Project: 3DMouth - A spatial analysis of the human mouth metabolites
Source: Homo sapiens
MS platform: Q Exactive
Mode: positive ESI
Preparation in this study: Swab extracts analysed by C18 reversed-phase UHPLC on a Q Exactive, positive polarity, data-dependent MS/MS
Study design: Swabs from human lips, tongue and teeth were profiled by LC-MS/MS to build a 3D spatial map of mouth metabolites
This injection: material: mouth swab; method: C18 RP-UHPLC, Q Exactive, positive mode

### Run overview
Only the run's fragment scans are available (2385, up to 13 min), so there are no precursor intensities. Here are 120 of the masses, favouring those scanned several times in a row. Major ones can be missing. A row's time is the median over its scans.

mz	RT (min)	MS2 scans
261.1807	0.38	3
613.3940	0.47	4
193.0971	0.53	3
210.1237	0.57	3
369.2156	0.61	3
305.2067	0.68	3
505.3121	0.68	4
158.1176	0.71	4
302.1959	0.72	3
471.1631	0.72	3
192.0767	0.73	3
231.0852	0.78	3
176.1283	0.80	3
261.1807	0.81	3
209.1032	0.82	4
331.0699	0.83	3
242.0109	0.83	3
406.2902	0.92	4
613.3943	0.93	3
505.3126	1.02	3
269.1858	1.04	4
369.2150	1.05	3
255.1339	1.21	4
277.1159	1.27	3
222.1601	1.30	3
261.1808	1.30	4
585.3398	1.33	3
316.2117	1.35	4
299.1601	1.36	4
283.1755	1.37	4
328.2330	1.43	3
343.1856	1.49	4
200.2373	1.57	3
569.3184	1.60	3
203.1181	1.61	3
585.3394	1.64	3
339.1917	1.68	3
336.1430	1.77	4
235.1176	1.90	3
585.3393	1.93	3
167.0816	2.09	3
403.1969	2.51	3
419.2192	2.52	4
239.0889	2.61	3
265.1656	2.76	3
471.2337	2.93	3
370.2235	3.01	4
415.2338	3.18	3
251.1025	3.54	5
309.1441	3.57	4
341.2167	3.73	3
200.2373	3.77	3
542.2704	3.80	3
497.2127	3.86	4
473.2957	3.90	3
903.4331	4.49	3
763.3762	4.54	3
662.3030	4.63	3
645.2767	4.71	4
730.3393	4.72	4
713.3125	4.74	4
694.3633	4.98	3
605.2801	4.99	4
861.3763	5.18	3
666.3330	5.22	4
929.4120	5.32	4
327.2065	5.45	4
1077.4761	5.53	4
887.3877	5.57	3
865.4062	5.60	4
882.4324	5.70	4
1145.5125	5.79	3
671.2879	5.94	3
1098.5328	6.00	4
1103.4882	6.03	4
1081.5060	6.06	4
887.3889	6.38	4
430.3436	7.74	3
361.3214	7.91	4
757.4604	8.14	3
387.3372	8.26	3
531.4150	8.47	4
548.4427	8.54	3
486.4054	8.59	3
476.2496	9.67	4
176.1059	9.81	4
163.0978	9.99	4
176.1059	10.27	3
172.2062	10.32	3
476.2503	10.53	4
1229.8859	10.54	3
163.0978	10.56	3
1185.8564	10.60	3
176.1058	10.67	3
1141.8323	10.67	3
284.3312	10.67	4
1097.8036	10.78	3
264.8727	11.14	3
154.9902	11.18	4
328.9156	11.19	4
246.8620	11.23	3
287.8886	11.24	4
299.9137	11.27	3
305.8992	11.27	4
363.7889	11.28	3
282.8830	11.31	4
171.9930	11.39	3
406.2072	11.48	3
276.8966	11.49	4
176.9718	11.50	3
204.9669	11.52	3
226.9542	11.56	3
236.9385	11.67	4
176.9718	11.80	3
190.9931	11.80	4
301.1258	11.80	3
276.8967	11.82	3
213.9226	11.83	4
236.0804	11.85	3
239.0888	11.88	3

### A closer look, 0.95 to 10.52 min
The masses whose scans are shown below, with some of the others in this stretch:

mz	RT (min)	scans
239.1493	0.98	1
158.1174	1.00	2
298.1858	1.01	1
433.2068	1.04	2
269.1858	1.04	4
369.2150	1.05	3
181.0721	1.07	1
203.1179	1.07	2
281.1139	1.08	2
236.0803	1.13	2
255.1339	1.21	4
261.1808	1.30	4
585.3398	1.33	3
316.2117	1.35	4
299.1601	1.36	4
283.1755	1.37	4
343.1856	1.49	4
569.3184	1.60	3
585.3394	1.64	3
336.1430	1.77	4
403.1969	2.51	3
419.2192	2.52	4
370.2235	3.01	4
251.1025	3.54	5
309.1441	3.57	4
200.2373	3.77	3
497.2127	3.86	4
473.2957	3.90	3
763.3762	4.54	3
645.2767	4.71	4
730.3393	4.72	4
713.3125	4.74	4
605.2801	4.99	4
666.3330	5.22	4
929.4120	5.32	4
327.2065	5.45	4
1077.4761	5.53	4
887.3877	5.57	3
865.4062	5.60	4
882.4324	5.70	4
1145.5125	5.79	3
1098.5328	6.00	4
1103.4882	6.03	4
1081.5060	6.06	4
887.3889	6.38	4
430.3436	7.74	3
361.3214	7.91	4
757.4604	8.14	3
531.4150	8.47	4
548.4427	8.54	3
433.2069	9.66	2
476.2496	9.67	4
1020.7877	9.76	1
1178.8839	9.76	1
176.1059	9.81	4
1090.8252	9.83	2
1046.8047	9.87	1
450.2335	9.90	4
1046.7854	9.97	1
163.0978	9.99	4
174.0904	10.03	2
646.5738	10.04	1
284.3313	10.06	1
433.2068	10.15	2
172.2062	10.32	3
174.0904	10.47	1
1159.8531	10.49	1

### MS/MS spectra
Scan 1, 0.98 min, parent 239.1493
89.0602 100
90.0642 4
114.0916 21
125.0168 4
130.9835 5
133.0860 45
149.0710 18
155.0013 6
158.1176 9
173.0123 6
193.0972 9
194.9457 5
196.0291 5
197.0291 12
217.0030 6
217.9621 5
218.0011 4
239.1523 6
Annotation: Likely formula C10H22O6 ([M+H]+, ion C10H23O6+).
Peak formulas, by exact mass: m/z 239.1523 C10H23O6+ (precursor); m/z 133.0860 C6H13O3+ (loss of C4H10O3); m/z 89.0602 C4H9O2+ (loss of C6H14O4)
Structure candidates for C10H22O6 [M+H]+, most likely first: pentaethylene glycol, OCCOCCOCCOCCOCCO: 0.40; other: 0.60

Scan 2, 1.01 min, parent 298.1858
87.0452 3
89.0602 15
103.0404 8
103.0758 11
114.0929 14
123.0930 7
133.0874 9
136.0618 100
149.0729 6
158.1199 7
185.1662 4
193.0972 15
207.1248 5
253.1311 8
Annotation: Ion formula C12H28NO7+; adduct and structure open. This scan alone may not settle the call.
Peak formulas, by exact mass: m/z 253.1311 C10H21O7+ (loss of C2H7N); m/z 207.1248 C9H19O5+ (loss of C3H9NO2); m/z 133.0874 C6H13O3+ (loss of C6H15NO4); m/z 103.0758 C5H11O2+ (loss of C7H17NO5); m/z 103.0404 C4H7O3+; m/z 89.0602 C4H9O2+

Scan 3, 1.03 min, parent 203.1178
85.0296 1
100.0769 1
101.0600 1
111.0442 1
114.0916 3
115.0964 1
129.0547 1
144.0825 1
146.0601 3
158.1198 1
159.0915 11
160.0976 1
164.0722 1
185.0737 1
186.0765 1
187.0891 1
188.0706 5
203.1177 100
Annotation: Best ion formula, uncertain: C12H15N2O+.
Peak formulas, by exact mass: m/z 203.1177 C12H15N2O+ (precursor); m/z 187.0891 C11H11N2O+ (loss of CH4); m/z 159.0915 C10H11N2+ (loss of C2H4O); m/z 146.0601 C9H8NO+ (loss of C3H7N); m/z 144.0825 C10H10N+ (loss of C2H5NO); m/z 114.0916 C6H12NO+ (loss of C6H3N); m/z 100.0769 C5H10NO+ (loss of C7H5N)

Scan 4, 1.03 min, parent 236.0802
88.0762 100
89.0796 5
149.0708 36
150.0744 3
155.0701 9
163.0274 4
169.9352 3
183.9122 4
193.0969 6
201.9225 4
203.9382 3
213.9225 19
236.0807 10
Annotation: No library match. No confident formula. Small ions: 88.0762 C4H10NO+.

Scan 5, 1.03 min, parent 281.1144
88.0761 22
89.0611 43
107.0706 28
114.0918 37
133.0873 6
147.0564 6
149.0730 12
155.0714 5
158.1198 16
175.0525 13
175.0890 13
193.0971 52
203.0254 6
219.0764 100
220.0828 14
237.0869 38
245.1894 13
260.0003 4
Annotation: Best ion formula, uncertain: C13H17N2O5+. This scan alone may not settle the call.
Peak formulas, by exact mass: m/z 237.0869 C11H13N2O4+ (loss of C2H4O); m/z 219.0764 C11H11N2O3+ (loss of C2H6O2); m/z 193.0971 C10H13N2O2+ (loss of C3H4O3); m/z 175.0525 C9H7N2O2+ (loss of C4H10O3); m/z 149.0730 C8H9N2O+ (loss of C5H8O4); m/z 147.0564 C8H7N2O+ (loss of C5H10O4); m/z 133.0873 C6H13O3+ (loss of C7H4N2O2); m/z 114.0918 C6H12NO+ (loss of C7H5NO4); m/z 107.0706 C4H11O3+ (loss of C9H6N2O2); m/z 89.0611 C4H9O2+ (loss of C9H8N2O3); m/z 88.0761 C4H10NO+ (loss of C9H7NO4)
Structure candidates for C13H18N2O6 [M+H-H2O]+, most likely first: Cc1ccc(NC(=O)OCCO)cc1NC(=O)OCCO: 0.16; other: 0.84

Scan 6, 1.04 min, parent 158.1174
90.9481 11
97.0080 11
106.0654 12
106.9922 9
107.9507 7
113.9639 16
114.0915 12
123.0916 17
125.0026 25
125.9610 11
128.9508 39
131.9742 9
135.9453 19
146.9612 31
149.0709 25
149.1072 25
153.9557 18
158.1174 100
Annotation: Best ion formula, uncertain: C8H16NO2+. This ion alone may not settle the call. Much of the strong signal is not assigned to this ion.

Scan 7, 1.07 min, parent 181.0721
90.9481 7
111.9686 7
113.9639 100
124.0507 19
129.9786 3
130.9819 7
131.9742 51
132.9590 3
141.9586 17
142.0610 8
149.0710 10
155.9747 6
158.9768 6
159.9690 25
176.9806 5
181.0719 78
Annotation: Ion formula C7H9N4O2+; adduct and structure open. Much of the strong signal is not assigned to this ion.

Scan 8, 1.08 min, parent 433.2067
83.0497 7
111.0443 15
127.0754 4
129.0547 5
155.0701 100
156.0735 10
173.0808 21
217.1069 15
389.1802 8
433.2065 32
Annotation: Tentatively 1,4,7,14,17,20-hexaoxacyclohexacosane-8,13,21,26-tetrone, O=C1CCCCC(=O)OCCOCCOC(=O)CCCCC(=O)OCCOCCO1 (C20H32O10, [M+H]+).
Peak formulas, by exact mass: m/z 433.2065 C20H33O10+ (precursor); m/z 389.1802 C18H29O9+ (loss of C2H4O); m/z 217.1069 C10H17O5+; m/z 129.0547 C6H9O3+; m/z 127.0754 C7H11O2+; m/z 111.0443 C6H7O2+; m/z 83.0497 C5H7O+
Structure candidates for C20H32O10 [M+H]+, most likely first: 1,4,7,14,17,20-hexaoxacyclohexacosane-8,13,21,26-tetrone, O=C1CCCCC(=O)OCCOCCOC(=O)CCCCC(=O)OCCOCCO1: 0.67; other: 0.33

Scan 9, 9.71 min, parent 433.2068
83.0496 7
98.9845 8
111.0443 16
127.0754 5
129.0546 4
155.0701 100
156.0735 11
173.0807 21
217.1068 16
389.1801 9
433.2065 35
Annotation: Tentatively 1,4,7,14,17,20-hexaoxacyclohexacosane-8,13,21,26-tetrone, O=C1CCCCC(=O)OCCOCCOC(=O)CCCCC(=O)OCCOCCO1 (C20H32O10, [M+H]+).
Peak formulas, by exact mass: m/z 433.2065 C20H33O10+ (precursor); m/z 389.1801 C18H29O9+ (loss of C2H4O); m/z 217.1068 C10H17O5+; m/z 127.0754 C7H11O2+; m/z 111.0443 C6H7O2+; m/z 83.0496 C5H7O+
Structure candidates for C20H32O10 [M+H]+, most likely first: 1,4,7,14,17,20-hexaoxacyclohexacosane-8,13,21,26-tetrone, O=C1CCCCC(=O)OCCOCCOC(=O)CCCCC(=O)OCCOCCO1: 0.67; other: 0.33

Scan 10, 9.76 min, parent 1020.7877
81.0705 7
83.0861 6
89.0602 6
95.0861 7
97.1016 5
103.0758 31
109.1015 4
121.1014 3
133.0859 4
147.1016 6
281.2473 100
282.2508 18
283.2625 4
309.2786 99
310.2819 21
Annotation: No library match. No confident formula. Small ions: 95.0861 C7H11+, 89.0602 C4H9O2+, 83.0861 C6H11+, 81.0705 C6H9+.

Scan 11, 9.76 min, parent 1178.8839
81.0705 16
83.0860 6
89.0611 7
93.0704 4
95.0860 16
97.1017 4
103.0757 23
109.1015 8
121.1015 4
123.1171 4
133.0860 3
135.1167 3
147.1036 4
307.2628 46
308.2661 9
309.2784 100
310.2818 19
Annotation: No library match. No confident formula. Small ions: 95.0860 C7H11+, 89.0611 C4H9O2+, 83.0860 C6H11+, 81.0705 C6H9+.

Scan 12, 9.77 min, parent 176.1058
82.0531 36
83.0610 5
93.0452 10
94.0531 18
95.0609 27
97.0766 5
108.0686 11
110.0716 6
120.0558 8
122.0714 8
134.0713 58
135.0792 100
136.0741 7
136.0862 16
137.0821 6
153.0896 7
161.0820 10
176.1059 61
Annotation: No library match. No confident formula.

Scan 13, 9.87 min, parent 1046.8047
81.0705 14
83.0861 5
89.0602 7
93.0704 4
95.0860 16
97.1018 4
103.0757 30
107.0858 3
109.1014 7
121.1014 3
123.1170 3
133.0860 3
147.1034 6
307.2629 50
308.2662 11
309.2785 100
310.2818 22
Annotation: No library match. No confident formula. Small ions: 95.0860 C7H11+, 89.0602 C4H9O2+, 83.0861 C6H11+, 81.0705 C6H9+.

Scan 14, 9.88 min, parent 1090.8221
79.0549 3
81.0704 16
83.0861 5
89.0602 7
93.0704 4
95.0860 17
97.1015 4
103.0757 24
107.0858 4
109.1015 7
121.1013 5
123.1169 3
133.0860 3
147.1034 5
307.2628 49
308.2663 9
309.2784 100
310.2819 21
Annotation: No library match. No confident formula. Small ions: 95.0860 C7H11+, 89.0602 C4H9O2+, 83.0861 C6H11+, 81.0704 C6H9+.

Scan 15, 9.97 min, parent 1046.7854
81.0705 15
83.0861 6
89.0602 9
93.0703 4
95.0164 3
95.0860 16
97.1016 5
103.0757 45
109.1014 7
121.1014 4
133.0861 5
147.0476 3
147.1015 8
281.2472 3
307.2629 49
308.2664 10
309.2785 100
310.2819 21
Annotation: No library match. No confident formula. Small ions: 95.0860 C7H11+, 89.0602 C4H9O2+, 83.0861 C6H11+, 81.0705 C6H9+.

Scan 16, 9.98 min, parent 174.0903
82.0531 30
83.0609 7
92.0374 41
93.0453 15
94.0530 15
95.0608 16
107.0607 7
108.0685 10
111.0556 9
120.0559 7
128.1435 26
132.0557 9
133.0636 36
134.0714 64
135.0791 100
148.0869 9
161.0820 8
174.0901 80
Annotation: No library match. No confident formula.

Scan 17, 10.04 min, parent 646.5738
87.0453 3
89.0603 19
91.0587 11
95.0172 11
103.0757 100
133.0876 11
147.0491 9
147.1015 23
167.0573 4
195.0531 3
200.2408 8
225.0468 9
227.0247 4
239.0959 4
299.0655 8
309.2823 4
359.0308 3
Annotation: Best ion formula, uncertain: C41H76NO4+.
Peak formulas, by exact mass: m/z 147.1015 C7H15O3+; m/z 103.0757 C5H11O2+

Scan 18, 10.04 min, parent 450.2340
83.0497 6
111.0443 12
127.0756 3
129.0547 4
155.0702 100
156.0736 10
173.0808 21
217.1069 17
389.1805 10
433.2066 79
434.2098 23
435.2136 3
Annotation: [M+NH4]+ of C20H32O10, probably 1,4,7,14,17,20-hexaoxacyclohexacosane-8,13,21,26-tetrone, O=C1CCCCC(=O)OCCOCCOC(=O)CCCCC(=O)OCCOCCO1.
Peak formulas, by exact mass: m/z 433.2066 C20H33O10+ (loss of NH3); m/z 389.1805 C18H29O9+ (loss of C2H7NO); m/z 217.1069 C10H17O5+; m/z 111.0443 C6H7O2+; m/z 83.0497 C5H7O+
Structure candidates for C20H32O10 [M+NH4]+, most likely first: 1,4,7,14,17,20-hexaoxacyclohexacosane-8,13,21,26-tetrone, O=C1CCCCC(=O)OCCOCCOC(=O)CCCCC(=O)OCCOCCO1: 0.74; other: 0.26

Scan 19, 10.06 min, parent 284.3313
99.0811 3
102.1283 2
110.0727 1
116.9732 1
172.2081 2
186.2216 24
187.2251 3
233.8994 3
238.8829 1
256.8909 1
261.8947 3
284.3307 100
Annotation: Best ion formula, uncertain: C19H42N+. This scan alone may not settle the call.
Peak formulas, by exact mass: m/z 284.3307 C19H42N+ (precursor); m/z 186.2216 C12H28N+ (loss of C7H14); m/z 172.2081 C11H26N+ (loss of C8H16); m/z 102.1283 C6H16N+ (loss of C13H26)

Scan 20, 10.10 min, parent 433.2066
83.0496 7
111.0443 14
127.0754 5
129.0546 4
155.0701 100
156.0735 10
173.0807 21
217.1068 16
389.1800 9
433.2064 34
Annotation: Tentatively 1,4,7,14,17,20-hexaoxacyclohexacosane-8,13,21,26-tetrone, O=C1CCCCC(=O)OCCOCCOC(=O)CCCCC(=O)OCCOCCO1 (C20H32O10, [M+H]+). Likely class: Carboxylic acids and derivatives.
Peak formulas, by exact mass: m/z 433.2064 C20H33O10+ (precursor); m/z 389.1800 C18H29O9+ (loss of C2H4O); m/z 217.1068 C10H17O5+; m/z 129.0546 C6H9O3+; m/z 127.0754 C7H11O2+; m/z 111.0443 C6H7O2+; m/z 83.0496 C5H7O+
Structure candidates for C20H32O10 [M+H]+, most likely first: 1,4,7,14,17,20-hexaoxacyclohexacosane-8,13,21,26-tetrone, O=C1CCCCC(=O)OCCOCCOC(=O)CCCCC(=O)OCCOCCO1: 0.67; other: 0.33

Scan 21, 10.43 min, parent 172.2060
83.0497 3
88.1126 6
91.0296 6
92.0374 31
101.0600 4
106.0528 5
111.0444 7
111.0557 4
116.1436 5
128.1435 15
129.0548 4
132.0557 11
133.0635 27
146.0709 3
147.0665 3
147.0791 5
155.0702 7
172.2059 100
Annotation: Best ion formula, uncertain: C11H26N+. The call may need more than this one scan.

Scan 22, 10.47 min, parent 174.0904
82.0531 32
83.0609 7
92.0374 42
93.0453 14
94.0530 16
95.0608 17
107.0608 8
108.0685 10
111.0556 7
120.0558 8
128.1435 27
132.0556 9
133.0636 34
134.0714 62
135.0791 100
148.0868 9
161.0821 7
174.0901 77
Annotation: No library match. No confident formula.

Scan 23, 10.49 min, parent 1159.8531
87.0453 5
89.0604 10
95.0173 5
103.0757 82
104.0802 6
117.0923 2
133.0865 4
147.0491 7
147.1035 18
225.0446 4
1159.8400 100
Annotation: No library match. No confident formula. Small ions: 89.0604 C4H9O2+, 87.0453 C4H7O2+.

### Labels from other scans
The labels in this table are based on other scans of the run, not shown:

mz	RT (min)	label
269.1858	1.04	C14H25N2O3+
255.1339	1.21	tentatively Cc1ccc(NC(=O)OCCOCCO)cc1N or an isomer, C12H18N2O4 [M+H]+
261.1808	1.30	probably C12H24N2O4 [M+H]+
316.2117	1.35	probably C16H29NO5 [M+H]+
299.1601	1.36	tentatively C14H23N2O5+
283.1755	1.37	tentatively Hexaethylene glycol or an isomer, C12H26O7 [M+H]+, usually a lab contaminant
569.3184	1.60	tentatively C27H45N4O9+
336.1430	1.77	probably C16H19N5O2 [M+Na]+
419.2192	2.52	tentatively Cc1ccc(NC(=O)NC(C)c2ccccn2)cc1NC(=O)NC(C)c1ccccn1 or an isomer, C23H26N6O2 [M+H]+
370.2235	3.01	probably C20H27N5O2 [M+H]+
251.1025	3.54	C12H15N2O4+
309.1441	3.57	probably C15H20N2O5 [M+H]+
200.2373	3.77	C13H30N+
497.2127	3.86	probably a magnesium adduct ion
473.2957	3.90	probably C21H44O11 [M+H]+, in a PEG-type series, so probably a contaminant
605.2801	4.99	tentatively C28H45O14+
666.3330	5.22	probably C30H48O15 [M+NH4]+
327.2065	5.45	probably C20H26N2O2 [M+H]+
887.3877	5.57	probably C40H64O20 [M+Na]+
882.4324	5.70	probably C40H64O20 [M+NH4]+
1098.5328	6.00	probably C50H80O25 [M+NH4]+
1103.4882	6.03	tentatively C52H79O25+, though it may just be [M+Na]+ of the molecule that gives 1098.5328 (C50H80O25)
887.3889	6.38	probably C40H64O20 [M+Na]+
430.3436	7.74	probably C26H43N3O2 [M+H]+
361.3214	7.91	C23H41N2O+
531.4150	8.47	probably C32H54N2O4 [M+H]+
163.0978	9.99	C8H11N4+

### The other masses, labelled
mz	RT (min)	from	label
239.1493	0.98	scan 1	probably C10H22O6 [M+H]+
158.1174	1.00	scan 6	tentatively C8H16NO2+ (the spectrum may be mixed)
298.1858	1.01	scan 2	probably C12H28NO7+
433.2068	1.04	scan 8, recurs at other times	tentatively 1,4,7,14,17,20-hexaoxacyclohexacosane-8,13,21,26-tetrone, C20H32O10 [M+H]+, usually a lab contaminant (perhaps background, or a peak's tail)
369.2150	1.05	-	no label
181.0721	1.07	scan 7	probably C7H9N4O2+ (the spectrum may be mixed)
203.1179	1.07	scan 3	tentatively C12H15N2O+
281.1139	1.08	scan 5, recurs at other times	tentatively C13H17N2O5+ (perhaps background, or a peak's tail)
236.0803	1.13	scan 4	no label
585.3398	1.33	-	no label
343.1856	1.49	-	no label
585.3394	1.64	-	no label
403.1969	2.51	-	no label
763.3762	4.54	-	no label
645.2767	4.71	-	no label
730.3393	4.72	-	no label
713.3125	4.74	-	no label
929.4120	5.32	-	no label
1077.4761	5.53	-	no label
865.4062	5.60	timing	probably [M+H]+ of the molecule that gives 887.3877 (C40H64O20)
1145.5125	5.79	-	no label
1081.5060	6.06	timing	probably [M+H]+ of the molecule that gives 1098.5328 (C50H80O25)
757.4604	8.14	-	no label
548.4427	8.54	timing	probably [M+NH4]+ of the molecule that gives 531.4150 (C32H54N2O4)
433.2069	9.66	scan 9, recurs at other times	tentatively 1,4,7,14,17,20-hexaoxacyclohexacosane-8,13,21,26-tetrone, C20H32O10 [M+H]+, usually a lab contaminant (perhaps background, or a peak's tail)
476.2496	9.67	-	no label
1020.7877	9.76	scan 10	no label
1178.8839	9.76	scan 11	no label
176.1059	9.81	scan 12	no label
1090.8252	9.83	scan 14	no label
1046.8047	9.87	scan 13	no label
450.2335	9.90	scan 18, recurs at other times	likely 1,4,7,14,17,20-hexaoxacyclohexacosane-8,13,21,26-tetrone, C20H32O10 [M+NH4]+, usually a lab contaminant (perhaps background, or a peak's tail)
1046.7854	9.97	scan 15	no label
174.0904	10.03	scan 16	no label
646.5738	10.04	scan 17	tentatively C41H76NO4+
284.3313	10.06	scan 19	tentatively C19H42N+
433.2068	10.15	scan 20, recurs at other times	tentatively 1,4,7,14,17,20-hexaoxacyclohexacosane-8,13,21,26-tetrone, C20H32O10 [M+H]+, usually a lab contaminant (perhaps background, or a peak's tail)
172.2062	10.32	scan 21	tentatively C11H26N+
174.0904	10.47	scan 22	no label
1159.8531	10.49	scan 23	no label

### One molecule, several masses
- At 5.57 min, 2 masses probably come from one molecule, C40H64O20: 887.3877 [M+Na]+ and 865.4062 [M+H]+.
- At 6.00 min, 2 masses probably come from one molecule, C50H80O25: 1098.5328 [M+NH4]+ and 1081.5060 [M+H]+.
- At 8.47 min, 2 masses probably come from one molecule, C32H54N2O4: 531.4150 [M+H]+ and 548.4427 [M+NH4]+.